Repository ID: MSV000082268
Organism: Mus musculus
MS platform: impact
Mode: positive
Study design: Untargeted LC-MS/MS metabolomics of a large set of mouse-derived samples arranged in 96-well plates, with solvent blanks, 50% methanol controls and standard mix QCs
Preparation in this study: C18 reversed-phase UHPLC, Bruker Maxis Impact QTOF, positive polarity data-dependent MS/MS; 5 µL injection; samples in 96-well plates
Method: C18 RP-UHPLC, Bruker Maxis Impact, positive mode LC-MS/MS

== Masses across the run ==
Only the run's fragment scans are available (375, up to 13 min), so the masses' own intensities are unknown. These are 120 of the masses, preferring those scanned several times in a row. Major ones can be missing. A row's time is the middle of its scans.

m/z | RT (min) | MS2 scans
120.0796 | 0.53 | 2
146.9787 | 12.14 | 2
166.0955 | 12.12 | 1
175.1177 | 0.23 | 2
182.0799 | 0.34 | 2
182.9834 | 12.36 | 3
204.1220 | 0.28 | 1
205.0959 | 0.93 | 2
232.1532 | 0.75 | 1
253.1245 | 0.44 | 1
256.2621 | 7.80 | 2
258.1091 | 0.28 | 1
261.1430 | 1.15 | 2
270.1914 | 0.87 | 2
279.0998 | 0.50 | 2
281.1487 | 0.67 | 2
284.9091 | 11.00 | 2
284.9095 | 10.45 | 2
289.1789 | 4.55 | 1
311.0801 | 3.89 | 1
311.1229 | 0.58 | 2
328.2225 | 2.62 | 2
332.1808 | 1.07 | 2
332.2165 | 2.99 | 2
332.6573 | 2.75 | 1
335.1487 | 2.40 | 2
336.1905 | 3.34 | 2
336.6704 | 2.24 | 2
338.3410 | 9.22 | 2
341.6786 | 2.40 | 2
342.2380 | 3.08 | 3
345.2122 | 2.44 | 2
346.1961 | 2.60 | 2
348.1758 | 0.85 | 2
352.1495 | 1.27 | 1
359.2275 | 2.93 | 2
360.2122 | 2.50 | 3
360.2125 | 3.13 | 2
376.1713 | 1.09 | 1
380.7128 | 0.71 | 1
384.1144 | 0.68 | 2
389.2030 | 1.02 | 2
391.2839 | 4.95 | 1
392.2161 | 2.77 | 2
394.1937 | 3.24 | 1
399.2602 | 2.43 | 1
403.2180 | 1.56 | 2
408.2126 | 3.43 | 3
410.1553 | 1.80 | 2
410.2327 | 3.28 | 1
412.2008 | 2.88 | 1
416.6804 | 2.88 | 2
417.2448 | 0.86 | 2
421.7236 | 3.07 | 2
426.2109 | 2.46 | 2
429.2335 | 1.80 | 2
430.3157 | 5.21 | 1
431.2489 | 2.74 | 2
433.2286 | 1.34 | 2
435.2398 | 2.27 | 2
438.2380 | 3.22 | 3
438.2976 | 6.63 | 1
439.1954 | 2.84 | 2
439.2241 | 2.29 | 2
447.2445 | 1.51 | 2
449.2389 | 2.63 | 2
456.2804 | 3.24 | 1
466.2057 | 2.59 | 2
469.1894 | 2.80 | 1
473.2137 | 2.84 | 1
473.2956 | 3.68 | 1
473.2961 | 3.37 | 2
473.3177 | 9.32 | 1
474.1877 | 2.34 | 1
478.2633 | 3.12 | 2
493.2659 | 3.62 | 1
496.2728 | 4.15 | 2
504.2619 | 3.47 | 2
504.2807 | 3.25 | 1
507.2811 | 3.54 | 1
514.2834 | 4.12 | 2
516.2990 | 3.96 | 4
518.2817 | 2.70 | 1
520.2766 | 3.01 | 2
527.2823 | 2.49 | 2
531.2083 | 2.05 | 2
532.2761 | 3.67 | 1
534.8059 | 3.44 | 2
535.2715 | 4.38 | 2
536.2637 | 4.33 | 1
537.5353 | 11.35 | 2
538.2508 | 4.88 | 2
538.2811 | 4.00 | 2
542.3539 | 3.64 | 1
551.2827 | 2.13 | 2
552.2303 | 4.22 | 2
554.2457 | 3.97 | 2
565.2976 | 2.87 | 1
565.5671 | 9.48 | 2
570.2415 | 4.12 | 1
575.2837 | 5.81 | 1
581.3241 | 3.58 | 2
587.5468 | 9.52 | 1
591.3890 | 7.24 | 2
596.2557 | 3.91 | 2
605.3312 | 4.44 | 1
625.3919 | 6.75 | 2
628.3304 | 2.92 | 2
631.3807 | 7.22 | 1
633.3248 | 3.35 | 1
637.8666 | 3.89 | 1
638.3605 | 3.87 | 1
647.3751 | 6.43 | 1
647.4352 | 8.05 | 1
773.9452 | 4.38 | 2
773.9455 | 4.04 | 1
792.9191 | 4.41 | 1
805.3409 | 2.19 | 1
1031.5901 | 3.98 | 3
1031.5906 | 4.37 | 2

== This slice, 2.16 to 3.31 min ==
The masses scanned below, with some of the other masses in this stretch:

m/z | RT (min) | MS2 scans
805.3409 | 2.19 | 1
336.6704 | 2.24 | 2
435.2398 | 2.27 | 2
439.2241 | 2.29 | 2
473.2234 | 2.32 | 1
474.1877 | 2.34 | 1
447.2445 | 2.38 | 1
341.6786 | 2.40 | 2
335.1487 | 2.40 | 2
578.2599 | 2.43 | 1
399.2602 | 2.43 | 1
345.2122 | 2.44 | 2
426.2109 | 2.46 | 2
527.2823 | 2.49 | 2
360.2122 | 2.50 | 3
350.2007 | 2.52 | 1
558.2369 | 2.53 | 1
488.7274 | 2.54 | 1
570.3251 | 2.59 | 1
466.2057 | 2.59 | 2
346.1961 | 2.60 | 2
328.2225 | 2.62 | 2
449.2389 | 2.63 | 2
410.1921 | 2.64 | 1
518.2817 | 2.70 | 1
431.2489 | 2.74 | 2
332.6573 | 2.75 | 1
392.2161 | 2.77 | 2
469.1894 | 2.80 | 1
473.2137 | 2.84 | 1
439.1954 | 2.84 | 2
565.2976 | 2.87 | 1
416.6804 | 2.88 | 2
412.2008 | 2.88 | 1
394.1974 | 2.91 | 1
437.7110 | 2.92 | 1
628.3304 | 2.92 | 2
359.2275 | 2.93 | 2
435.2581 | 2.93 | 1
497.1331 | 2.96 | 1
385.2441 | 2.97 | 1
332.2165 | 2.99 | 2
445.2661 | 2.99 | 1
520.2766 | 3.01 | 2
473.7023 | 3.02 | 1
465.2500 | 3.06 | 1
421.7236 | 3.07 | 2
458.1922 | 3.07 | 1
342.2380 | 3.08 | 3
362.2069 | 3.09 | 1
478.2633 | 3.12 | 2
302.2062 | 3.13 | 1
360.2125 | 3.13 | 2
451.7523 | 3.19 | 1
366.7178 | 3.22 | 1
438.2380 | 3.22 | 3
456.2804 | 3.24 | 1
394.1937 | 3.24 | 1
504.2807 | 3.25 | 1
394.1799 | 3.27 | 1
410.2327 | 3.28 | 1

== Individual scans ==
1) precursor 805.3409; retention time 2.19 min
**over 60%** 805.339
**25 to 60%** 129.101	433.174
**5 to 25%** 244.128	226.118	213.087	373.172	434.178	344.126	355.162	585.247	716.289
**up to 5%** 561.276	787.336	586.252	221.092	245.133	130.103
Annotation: Ion formula probably C32H53N8O14S+. (p = 0.58).
Fragment ions:
m/z 129.101 C6H13N2O+
m/z 226.118 C10H16N3O3+
m/z 716.289 C29H46N7O12S+ (C3H7NO2 lost)
m/z 805.339 precursor

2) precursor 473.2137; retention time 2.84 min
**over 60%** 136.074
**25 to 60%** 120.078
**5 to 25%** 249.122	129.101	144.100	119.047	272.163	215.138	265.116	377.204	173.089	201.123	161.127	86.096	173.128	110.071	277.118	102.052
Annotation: Low-mass fragments fit 86.096 C5H12N+. No formula scored well. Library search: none.

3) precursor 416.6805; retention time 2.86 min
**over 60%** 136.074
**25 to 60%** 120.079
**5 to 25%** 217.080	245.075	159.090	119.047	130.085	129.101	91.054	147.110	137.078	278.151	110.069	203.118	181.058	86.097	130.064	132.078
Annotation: Low-mass fragments fit 159.090 C10H11N2+, 130.064 C9H8N+, 91.054 C7H7+, 86.097 C5H12N+. Often a marker: 159.090 (tryptophan immonium); isomers are possible. No formula scored well. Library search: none.

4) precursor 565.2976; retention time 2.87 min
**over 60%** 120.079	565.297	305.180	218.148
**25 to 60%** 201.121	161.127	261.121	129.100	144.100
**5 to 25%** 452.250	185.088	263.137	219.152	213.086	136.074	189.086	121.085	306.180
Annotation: No formula scored well. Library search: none.

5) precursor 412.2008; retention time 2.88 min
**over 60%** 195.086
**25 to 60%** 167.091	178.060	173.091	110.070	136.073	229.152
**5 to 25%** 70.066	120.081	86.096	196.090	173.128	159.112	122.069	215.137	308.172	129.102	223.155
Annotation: Low-mass fragments fit 86.096 C5H12N+. Often a marker: 86.096 (leucine or isoleucine immonium); isomers are possible. No formula scored well. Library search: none.

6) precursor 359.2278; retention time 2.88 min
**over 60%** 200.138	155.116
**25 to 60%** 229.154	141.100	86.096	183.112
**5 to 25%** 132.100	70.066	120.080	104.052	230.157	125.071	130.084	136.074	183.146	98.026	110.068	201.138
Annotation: [M+H]+ of C16H30N4O5; a weak lead is Asn-Ile-Leu, CCC(C)C(NC(=O)C(N)CC(N)=O)C(=O)NC(CC(C)C)C(=O)O or something close to it. (p = 0.52). Likely class: Polypeptides.
Fragment ions:
m/z 70.066 C4H8N+
m/z 86.096 C5H12N+
m/z 125.071 C6H9N2O+
m/z 130.084 C6H12NO2+
m/z 132.100 C6H14NO2+
m/z 136.074 C8H10NO+
m/z 141.100 C7H13N2O+
m/z 155.116 C8H15N2O+
m/z 183.112 C9H15N2O2+
m/z 200.138 C9H18N3O2+
m/z 201.138 C13H17N2+
m/z 229.154 C11H21N2O3+

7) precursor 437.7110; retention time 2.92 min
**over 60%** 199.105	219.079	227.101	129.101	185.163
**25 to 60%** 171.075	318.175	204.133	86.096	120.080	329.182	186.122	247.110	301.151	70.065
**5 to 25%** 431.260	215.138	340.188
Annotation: Low-mass fragments fit 86.096 C5H12N+, 70.065 C4H8N+. Often a marker: 86.096 (leucine or isoleucine immonium), 70.065 (proline immonium); isomers are possible. No formula scored well. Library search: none.

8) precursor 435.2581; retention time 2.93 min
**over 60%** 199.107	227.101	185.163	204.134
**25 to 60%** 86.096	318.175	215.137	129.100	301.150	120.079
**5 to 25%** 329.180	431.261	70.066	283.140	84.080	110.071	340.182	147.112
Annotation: Low-mass fragments fit 86.096 C5H12N+, 84.080 C5H10N+. Often a marker: 86.096 (leucine or isoleucine immonium), 84.080 (lysine or pipecolate immonium); isomers are possible. No formula scored well. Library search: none.

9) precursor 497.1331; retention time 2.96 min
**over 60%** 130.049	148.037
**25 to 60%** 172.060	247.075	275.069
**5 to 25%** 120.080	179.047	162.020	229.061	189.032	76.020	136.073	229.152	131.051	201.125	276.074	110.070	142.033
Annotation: Ion C20H25N4O9S+, likely [M+H]+ of C20H24N4O9S; structure open. (p = 0.77). Likely class: Carboxylic acids and derivatives.
Candidates for C20H24N4O9S [M+H]+, with the chance of each:
10% CC(=O)NC(CCC(=O)NC(CSC(=O)c1ccccc1NC=O)C(=O)NCC(=O)O)C(=O)O (in silico)
90% not listed
Fragment ions:
m/z 110.070 C5H8N3+
m/z 130.049 C5H8NO3+
m/z 142.033 C2H8NO6+
m/z 148.037 C8H6NO2+
m/z 162.020 C5H8NO3S+
m/z 172.060 C7H10NO4+
m/z 201.125 C14H17O+
m/z 229.061 C9H13N2O3S+

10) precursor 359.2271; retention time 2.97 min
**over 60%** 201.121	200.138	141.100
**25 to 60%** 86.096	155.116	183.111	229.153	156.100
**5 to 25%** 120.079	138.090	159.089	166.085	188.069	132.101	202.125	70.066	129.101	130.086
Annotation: [M+H]+ of C16H30N4O5; a weak lead is Asn-Ile-Leu, CCC(C)C(NC(=O)C(N)CC(N)=O)C(=O)NC(CC(C)C)C(=O)O or something close to it. (p = 0.52). Likely class: Polypeptides.
Fragment ions:
m/z 86.096 C5H12N+
m/z 129.101 C6H13N2O+
m/z 130.086 C6H12NO2+
m/z 132.101 C6H14NO2+
m/z 138.090 C8H12NO+
m/z 141.100 C7H13N2O+
m/z 155.116 C8H15N2O+
m/z 156.100 C8H14NO2+
m/z 166.085 C9H12NO2+
m/z 183.111 C9H15N2O2+
m/z 188.069 C11H10NO2+
m/z 200.138 C9H18N3O2+
m/z 201.121 C9H17N2O3+
m/z 229.153 C11H21N2O3+

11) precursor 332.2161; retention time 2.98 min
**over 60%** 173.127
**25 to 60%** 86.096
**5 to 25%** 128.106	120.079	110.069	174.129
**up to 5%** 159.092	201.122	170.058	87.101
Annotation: Ion C15H30N3O5+, likely [M+H]+ of C15H29N3O5; structure open. (p = 0.96). Likely class: Carboxylic acids and derivatives.
Candidates for C15H29N3O5 [M+H]+, with the chance of each:
16% Ser-Ile-Ile, CCC(C)C(NC(=O)C(NC(=O)C(N)CO)C(C)CC)C(=O)O
10% Ser-Ile-Leu, CCC(C)C(NC(=O)C(N)CO)C(=O)NC(CC(C)C)C(=O)O
4% Ser-Leu-Leu, CC(C)CC(NC(=O)C(CC(C)C)NC(=O)C(N)CO)C(=O)O
4% Ser-Leu-Ile, CCC(C)C(NC(=O)C(CC(C)C)NC(=O)C(N)CO)C(=O)O
66% not listed
Fragment ions:
m/z 86.096 C5H12N+
m/z 110.069 C5H8N3+
m/z 128.106 C7H14NO+
m/z 173.127 C8H17N2O2+

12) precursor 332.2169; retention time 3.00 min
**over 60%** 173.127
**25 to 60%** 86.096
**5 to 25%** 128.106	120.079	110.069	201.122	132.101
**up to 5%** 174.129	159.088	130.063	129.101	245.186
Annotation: Ion C15H30N3O5+, likely [M+H]+ of C15H29N3O5; structure open. (p = 0.96). Likely class: Carboxylic acids and derivatives.
Candidates for C15H29N3O5 [M+H]+, with the chance of each:
16% Ser-Ile-Ile, CCC(C)C(NC(=O)C(NC(=O)C(N)CO)C(C)CC)C(=O)O
10% Ser-Ile-Leu, CCC(C)C(NC(=O)C(N)CO)C(=O)NC(CC(C)C)C(=O)O
4% Ser-Leu-Leu, CC(C)CC(NC(=O)C(CC(C)C)NC(=O)C(N)CO)C(=O)O
4% Ser-Leu-Ile, CCC(C)C(NC(=O)C(CC(C)C)NC(=O)C(N)CO)C(=O)O
66% not listed
Fragment ions:
m/z 86.096 C5H12N+
m/z 128.106 C7H14NO+
m/z 132.101 C6H14NO2+
m/z 173.127 C8H17N2O2+
m/z 201.122 C9H17N2O3+

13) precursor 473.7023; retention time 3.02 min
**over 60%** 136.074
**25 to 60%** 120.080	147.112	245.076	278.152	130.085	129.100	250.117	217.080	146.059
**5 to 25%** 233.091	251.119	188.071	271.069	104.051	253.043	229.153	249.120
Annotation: No formula scored well. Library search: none.

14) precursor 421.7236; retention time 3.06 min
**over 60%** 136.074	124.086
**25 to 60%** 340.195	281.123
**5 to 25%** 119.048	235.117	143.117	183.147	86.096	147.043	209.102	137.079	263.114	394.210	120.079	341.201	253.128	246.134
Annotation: Low-mass fragments fit 86.096 C5H12N+. No formula scored well. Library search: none.

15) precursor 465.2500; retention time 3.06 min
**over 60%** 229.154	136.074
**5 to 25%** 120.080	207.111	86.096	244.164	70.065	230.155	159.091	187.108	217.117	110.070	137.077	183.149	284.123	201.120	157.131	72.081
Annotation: Low-mass fragments fit 86.096 C5H12N+, 72.081 C4H10N+, 70.065 C4H8N+. Often a marker: 86.096 (leucine or isoleucine immonium); isomers are possible. Tentative formulas, best first: C26H33N4O4+, score 0.08. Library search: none.

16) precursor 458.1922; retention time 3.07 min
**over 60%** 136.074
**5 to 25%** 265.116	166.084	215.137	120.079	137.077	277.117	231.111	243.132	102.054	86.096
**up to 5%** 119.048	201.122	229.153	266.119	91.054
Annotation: [M+H]+ of C23H27N3O7; a weak lead is Tyr-Glu-Phe, NC(Cc1ccc(O)cc1)C(=O)NC(CCC(=O)O)C(=O)NC(Cc1ccccc1)C(=O)O or something close to it. (p = 0.63).
Fragment ions:
m/z 86.096 C5H12N+
m/z 102.054 C4H8NO2+
m/z 119.048 C8H7O+
m/z 136.074 C8H10NO+
m/z 166.084 C9H12NO2+
m/z 215.137 C10H19N2O3+
m/z 231.111 C13H15N2O2+
m/z 243.132 C11H19N2O4+
m/z 265.116 C13H17N2O4+
m/z 277.117 C14H17N2O4+

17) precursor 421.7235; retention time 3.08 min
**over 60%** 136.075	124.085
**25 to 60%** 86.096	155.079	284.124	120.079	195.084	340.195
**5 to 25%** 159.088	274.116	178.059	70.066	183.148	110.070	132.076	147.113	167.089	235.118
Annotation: Low-mass fragments fit 86.096 C5H12N+. Often a marker: 86.096 (leucine or isoleucine immonium); isomers are possible. No formula scored well. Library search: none.

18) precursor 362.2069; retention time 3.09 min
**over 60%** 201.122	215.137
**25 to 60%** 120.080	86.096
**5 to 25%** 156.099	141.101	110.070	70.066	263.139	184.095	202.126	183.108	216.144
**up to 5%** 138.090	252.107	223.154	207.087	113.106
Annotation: Ion formula probably C19H28N3O4+. This spectrum alone may not be enough to confirm it. (p = 0.70).
Candidates for C19H27N3O4 [M+H]+, with the chance of each:
35% Val-Phe-Pro, CC(C)C(N)C(=O)NC(Cc1ccccc1)C(=O)N1CCCC1C(=O)O
65% not listed
Fragment ions:
m/z 70.066 C4H8N+
m/z 86.096 C5H12N+
m/z 110.070 C5H8N3+
m/z 113.106 C6H13N2+
m/z 138.090 C8H12NO+
m/z 141.101 C7H13N2O+
m/z 184.095 C9H14NO3+
m/z 201.122 C9H17N2O3+
m/z 215.137 C10H19N2O3+
m/z 263.139 C17H17N3+•

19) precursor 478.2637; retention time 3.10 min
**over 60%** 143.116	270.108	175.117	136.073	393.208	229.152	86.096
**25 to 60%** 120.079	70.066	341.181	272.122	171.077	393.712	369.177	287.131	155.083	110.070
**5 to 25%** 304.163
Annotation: Ion C21H37N5NaO6+, likely [M+Na]+ of C21H37N5O6; structure open. Another ion of the same compound would help confirm this. (p = 0.71).
Fragment ions:
m/z 86.096 C5H12N+
m/z 110.070 C5H8N3+
m/z 136.073 C6H11NNaO+
m/z 143.116 C7H15N2O+
m/z 155.083 C12H11+
m/z 171.077 C10H12NaO+
m/z 175.117 C6H15N4O2+
m/z 229.152 C11H21N2O3+

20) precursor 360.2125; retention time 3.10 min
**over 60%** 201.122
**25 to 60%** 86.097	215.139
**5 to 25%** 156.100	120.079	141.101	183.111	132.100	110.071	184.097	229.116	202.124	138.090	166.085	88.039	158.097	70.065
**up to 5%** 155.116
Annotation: Ion C16H30N3O6+, likely [M+H]+ of C16H29N3O6; structure open. (p = 0.96). Likely class: Polypeptides.
Candidates for C16H29N3O6 [M+H]+, with the chance of each:
11% Asp-Ile-Ile, CCC(C)C(NC(=O)C(NC(=O)C(N)CC(=O)O)C(C)CC)C(=O)O
8% Asp-Leu-Ile, CCC(C)C(NC(=O)C(CC(C)C)NC(=O)C(N)CC(=O)O)C(=O)O
7% Asp-Leu-Leu, CC(C)CC(NC(=O)C(CC(C)C)NC(=O)C(N)CC(=O)O)C(=O)O
7% Asp-Ile-Leu, CCC(C)C(NC(=O)C(N)CC(=O)O)C(=O)NC(CC(C)C)C(=O)O
67% not listed
Fragment ions:
m/z 70.065 C4H8N+
m/z 86.097 C5H12N+
m/z 88.039 C3H6NO2+
m/z 110.071 C5H8N3+
m/z 132.100 C6H14NO2+
m/z 138.090 C8H12NO+
m/z 141.101 C7H13N2O+
m/z 155.116 C8H15N2O+
m/z 156.100 C8H14NO2+
m/z 166.085 C9H12NO2+
m/z 183.111 C9H15N2O2+
m/z 184.097 C9H14NO3+
m/z 201.122 C9H17N2O3+
m/z 215.139 C10H19N2O3+
m/z 229.116 C10H17N2O4+

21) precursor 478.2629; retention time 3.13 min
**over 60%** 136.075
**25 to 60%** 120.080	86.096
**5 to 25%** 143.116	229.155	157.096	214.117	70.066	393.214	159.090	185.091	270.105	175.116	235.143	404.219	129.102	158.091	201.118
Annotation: Ion C21H37N5NaO6+, likely [M+Na]+ of C21H37N5O6; structure open. Another ion of the same compound would help confirm this. (p = 0.84).
Fragment ions:
m/z 70.066 C4H8N+
m/z 86.096 C5H12N+
m/z 129.102 C6H13N2O+
m/z 136.075 C8H10NO+
m/z 143.116 C7H15N2O+
m/z 157.096 C7H13N2O2+
m/z 158.091 C6H12N3O2+
m/z 159.090 C10H11N2+
m/z 175.116 C6H15N4O2+
m/z 185.091 C8H13N2O3+

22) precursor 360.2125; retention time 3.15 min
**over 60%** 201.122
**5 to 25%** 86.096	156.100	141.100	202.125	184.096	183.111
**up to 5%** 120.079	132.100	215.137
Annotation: Ion C16H30N3O6+, likely [M+H]+ of C16H29N3O6; structure open. (p = 0.99). Likely class: Polypeptides.
Candidates for C16H29N3O6 [M+H]+, with the chance of each:
11% Asp-Ile-Ile, CCC(C)C(NC(=O)C(NC(=O)C(N)CC(=O)O)C(C)CC)C(=O)O
8% Asp-Leu-Ile, CCC(C)C(NC(=O)C(CC(C)C)NC(=O)C(N)CC(=O)O)C(=O)O
7% Asp-Leu-Leu, CC(C)CC(NC(=O)C(CC(C)C)NC(=O)C(N)CC(=O)O)C(=O)O
7% Asp-Ile-Leu, CCC(C)C(NC(=O)C(N)CC(=O)O)C(=O)NC(CC(C)C)C(=O)O
67% not listed
Fragment ions:
m/z 86.096 C5H12N+
m/z 132.100 C6H14NO2+
m/z 141.100 C7H13N2O+
m/z 156.100 C8H14NO2+
m/z 183.111 C9H15N2O2+
m/z 184.096 C9H14NO3+
m/z 201.122 C9H17N2O3+

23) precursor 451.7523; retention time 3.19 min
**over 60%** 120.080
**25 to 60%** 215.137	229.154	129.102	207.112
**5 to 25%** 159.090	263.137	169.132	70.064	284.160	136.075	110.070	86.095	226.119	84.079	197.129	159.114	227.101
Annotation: Low-mass fragments fit 86.095 C5H12N+, 84.079 C5H10N+, 70.064 C4H8N+. No formula scored well. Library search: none.

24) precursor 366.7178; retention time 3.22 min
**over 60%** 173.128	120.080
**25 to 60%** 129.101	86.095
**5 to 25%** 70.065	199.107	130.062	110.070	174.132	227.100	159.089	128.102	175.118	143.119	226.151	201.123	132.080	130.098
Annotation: Low-mass fragments fit 132.080 C9H10N+, 86.095 C5H12N+, 70.065 C4H8N+. Often a marker: 86.095 (leucine or isoleucine immonium), 70.065 (proline immonium); isomers are possible. No formula scored well. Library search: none.

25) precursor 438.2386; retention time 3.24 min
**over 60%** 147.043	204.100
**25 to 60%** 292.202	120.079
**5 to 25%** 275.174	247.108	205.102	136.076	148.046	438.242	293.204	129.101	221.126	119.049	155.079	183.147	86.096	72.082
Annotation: Tentatively Dicoumaroyl Spermidine, O=C(C=Cc1ccc(O)cc1)NCCCCNCCCNC(=O)C=Cc1ccc(O)cc1 (C25H31N3O4, [M+H]+). (p = 0.58).
Candidates for C25H31N3O4 [M+H]+, with the chance of each:
58% Dicoumaroyl Spermidine, O=C(C=Cc1ccc(O)cc1)NCCCCNCCCNC(=O)C=Cc1ccc(O)cc1
14% O=C1CC(c2ccc(O)cc2)NCCCN(C(=O)C=Cc2ccc(O)cc2)CCCCN1
28% not listed
Fragment ions:
m/z 86.096 C5H12N+
m/z 119.049 C8H7O+
m/z 129.101 C6H13N2O+
m/z 136.076 C8H10NO+
m/z 147.043 C9H7O2+
m/z 155.079 C7H11N2O2+
m/z 183.147 C10H19N2O+
m/z 204.100 C12H14NO2+
m/z 221.126 C12H17N2O2+
m/z 275.174 C16H23N2O2+

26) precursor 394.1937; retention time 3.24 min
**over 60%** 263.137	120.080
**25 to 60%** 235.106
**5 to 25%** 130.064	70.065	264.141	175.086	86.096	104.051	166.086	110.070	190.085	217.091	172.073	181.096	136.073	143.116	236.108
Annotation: Ion C19H28N3O6+, likely [M+H]+ of C19H27N3O6; structure open. (p = 0.87).
Candidates for C19H27N3O6 [M+H]+, with the chance of each:
15% Asp-Phe-Leu, CC(C)CC(NC(=O)C(Cc1ccccc1)NC(=O)C(N)CC(=O)O)C(=O)O
8% Asp-Phe-Ile, CCC(C)C(NC(=O)C(Cc1ccccc1)NC(=O)C(N)CC(=O)O)C(=O)O
77% not listed
Fragment ions:
m/z 70.065 C4H8N+
m/z 86.096 C5H12N+
m/z 110.070 C5H8N3+
m/z 130.064 C9H8N+
m/z 143.116 C7H15N2O+
m/z 166.086 C9H12NO2+
m/z 172.073 C11H10NO+
m/z 175.086 C10H11N2O+
m/z 181.096 C9H13N2O2+
m/z 190.085 C11H12NO2+
m/z 235.106 C12H15N2O3+
m/z 263.137 C14H19N2O3+

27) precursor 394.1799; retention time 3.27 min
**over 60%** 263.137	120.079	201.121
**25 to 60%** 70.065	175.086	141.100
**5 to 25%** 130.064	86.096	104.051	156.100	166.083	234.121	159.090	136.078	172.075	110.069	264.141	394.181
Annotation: Ion C19H28N3O4S+, likely [M+H]+ of C19H27N3O4S; structure open. (p = 0.80).
Candidates for C19H27N3O4S [M+H]+, with the chance of each:
47% Met-Pro-Phe, CSCCC(N)C(=O)N1CCCC1C(=O)NC(Cc1ccccc1)C(=O)O
4% Met-Phe-Pro, CSCCC(N)C(=O)NC(Cc1ccccc1)C(=O)N1CCCC1C(=O)O
49% not listed
Fragment ions:
m/z 70.065 C4H8N+
m/z 86.096 C5H12N+
m/z 104.051 C4H10NS+
m/z 110.069 C5H8N3+
m/z 130.064 C9H8N+
m/z 136.078 C5H14NOS+
m/z 141.100 C7H13N2O+
m/z 156.100 C8H14NO2+
m/z 159.090 C10H11N2+
m/z 172.075 C11H10NO+
m/z 175.086 C10H11N2O+
m/z 201.121 C9H17N2O3+
m/z 234.121 C12H16N3O2+
m/z 263.137 C14H19N2O3+

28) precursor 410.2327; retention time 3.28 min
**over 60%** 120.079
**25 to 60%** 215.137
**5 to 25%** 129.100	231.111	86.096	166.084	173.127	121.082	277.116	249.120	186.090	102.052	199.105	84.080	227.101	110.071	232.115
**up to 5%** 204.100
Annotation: Low-mass fragments fit 86.096 C5H12N+, 84.080 C5H10N+. Often a marker: 86.096 (leucine or isoleucine immonium); isomers are possible. No formula scored well. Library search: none.

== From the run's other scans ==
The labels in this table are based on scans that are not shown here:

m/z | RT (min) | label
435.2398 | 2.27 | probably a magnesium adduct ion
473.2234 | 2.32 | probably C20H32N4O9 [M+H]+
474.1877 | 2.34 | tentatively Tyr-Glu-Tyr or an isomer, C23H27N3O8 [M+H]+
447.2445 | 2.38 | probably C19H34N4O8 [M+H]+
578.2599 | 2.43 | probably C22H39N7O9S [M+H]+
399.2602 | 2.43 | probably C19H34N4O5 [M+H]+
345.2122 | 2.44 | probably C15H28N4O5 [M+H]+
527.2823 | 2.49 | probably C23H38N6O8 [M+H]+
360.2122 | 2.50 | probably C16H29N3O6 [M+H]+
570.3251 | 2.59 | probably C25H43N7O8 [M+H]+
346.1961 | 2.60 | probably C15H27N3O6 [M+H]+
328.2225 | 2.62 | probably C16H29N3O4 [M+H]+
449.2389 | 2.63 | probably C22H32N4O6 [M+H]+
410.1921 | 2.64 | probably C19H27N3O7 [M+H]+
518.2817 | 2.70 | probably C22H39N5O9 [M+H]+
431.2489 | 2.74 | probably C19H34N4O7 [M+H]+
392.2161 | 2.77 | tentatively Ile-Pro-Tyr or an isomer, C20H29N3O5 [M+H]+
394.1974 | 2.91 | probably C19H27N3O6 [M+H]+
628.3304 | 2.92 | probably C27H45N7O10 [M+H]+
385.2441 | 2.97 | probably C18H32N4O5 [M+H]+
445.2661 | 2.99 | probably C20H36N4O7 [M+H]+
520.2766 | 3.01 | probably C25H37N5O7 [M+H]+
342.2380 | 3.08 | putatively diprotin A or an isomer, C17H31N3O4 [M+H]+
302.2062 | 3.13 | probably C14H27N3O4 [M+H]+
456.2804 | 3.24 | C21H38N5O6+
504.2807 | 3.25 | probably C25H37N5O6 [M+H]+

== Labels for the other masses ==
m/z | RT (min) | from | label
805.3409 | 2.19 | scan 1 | tentatively C32H53N8O14S+
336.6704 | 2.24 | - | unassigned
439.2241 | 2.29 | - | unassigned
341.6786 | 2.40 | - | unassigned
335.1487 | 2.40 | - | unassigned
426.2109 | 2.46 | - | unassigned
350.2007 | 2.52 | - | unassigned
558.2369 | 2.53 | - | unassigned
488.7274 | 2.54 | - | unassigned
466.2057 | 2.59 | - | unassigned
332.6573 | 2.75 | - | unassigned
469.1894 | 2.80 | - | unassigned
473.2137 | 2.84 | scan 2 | unassigned
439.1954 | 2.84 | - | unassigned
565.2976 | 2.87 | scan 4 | unassigned
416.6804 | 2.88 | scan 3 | unassigned
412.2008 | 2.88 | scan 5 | unassigned
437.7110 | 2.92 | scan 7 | unassigned
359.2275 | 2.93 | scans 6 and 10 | tentatively Asn-Ile-Leu or an isomer, C16H30N4O5 [M+H]+
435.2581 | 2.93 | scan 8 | unassigned
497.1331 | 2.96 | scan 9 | probably C20H24N4O9S [M+H]+
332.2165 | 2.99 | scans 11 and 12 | probably C15H29N3O5 [M+H]+
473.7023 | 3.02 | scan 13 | unassigned
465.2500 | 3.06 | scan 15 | unassigned
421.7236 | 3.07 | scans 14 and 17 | unassigned
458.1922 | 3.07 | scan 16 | tentatively Tyr-Glu-Phe or an isomer, C23H27N3O7 [M+H]+
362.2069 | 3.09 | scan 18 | tentatively C19H28N3O4+
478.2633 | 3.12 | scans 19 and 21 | probably C21H37N5O6 [M+Na]+
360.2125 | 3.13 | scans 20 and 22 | probably C16H29N3O6 [M+H]+
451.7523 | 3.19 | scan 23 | unassigned
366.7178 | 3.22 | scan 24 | unassigned
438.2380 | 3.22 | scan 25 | tentatively Dicoumaroyl Spermidine, C25H31N3O4 [M+H]+
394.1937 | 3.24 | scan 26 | probably C19H27N3O6 [M+H]+
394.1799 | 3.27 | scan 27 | probably C19H27N3O4S [M+H]+
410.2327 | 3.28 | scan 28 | unassigned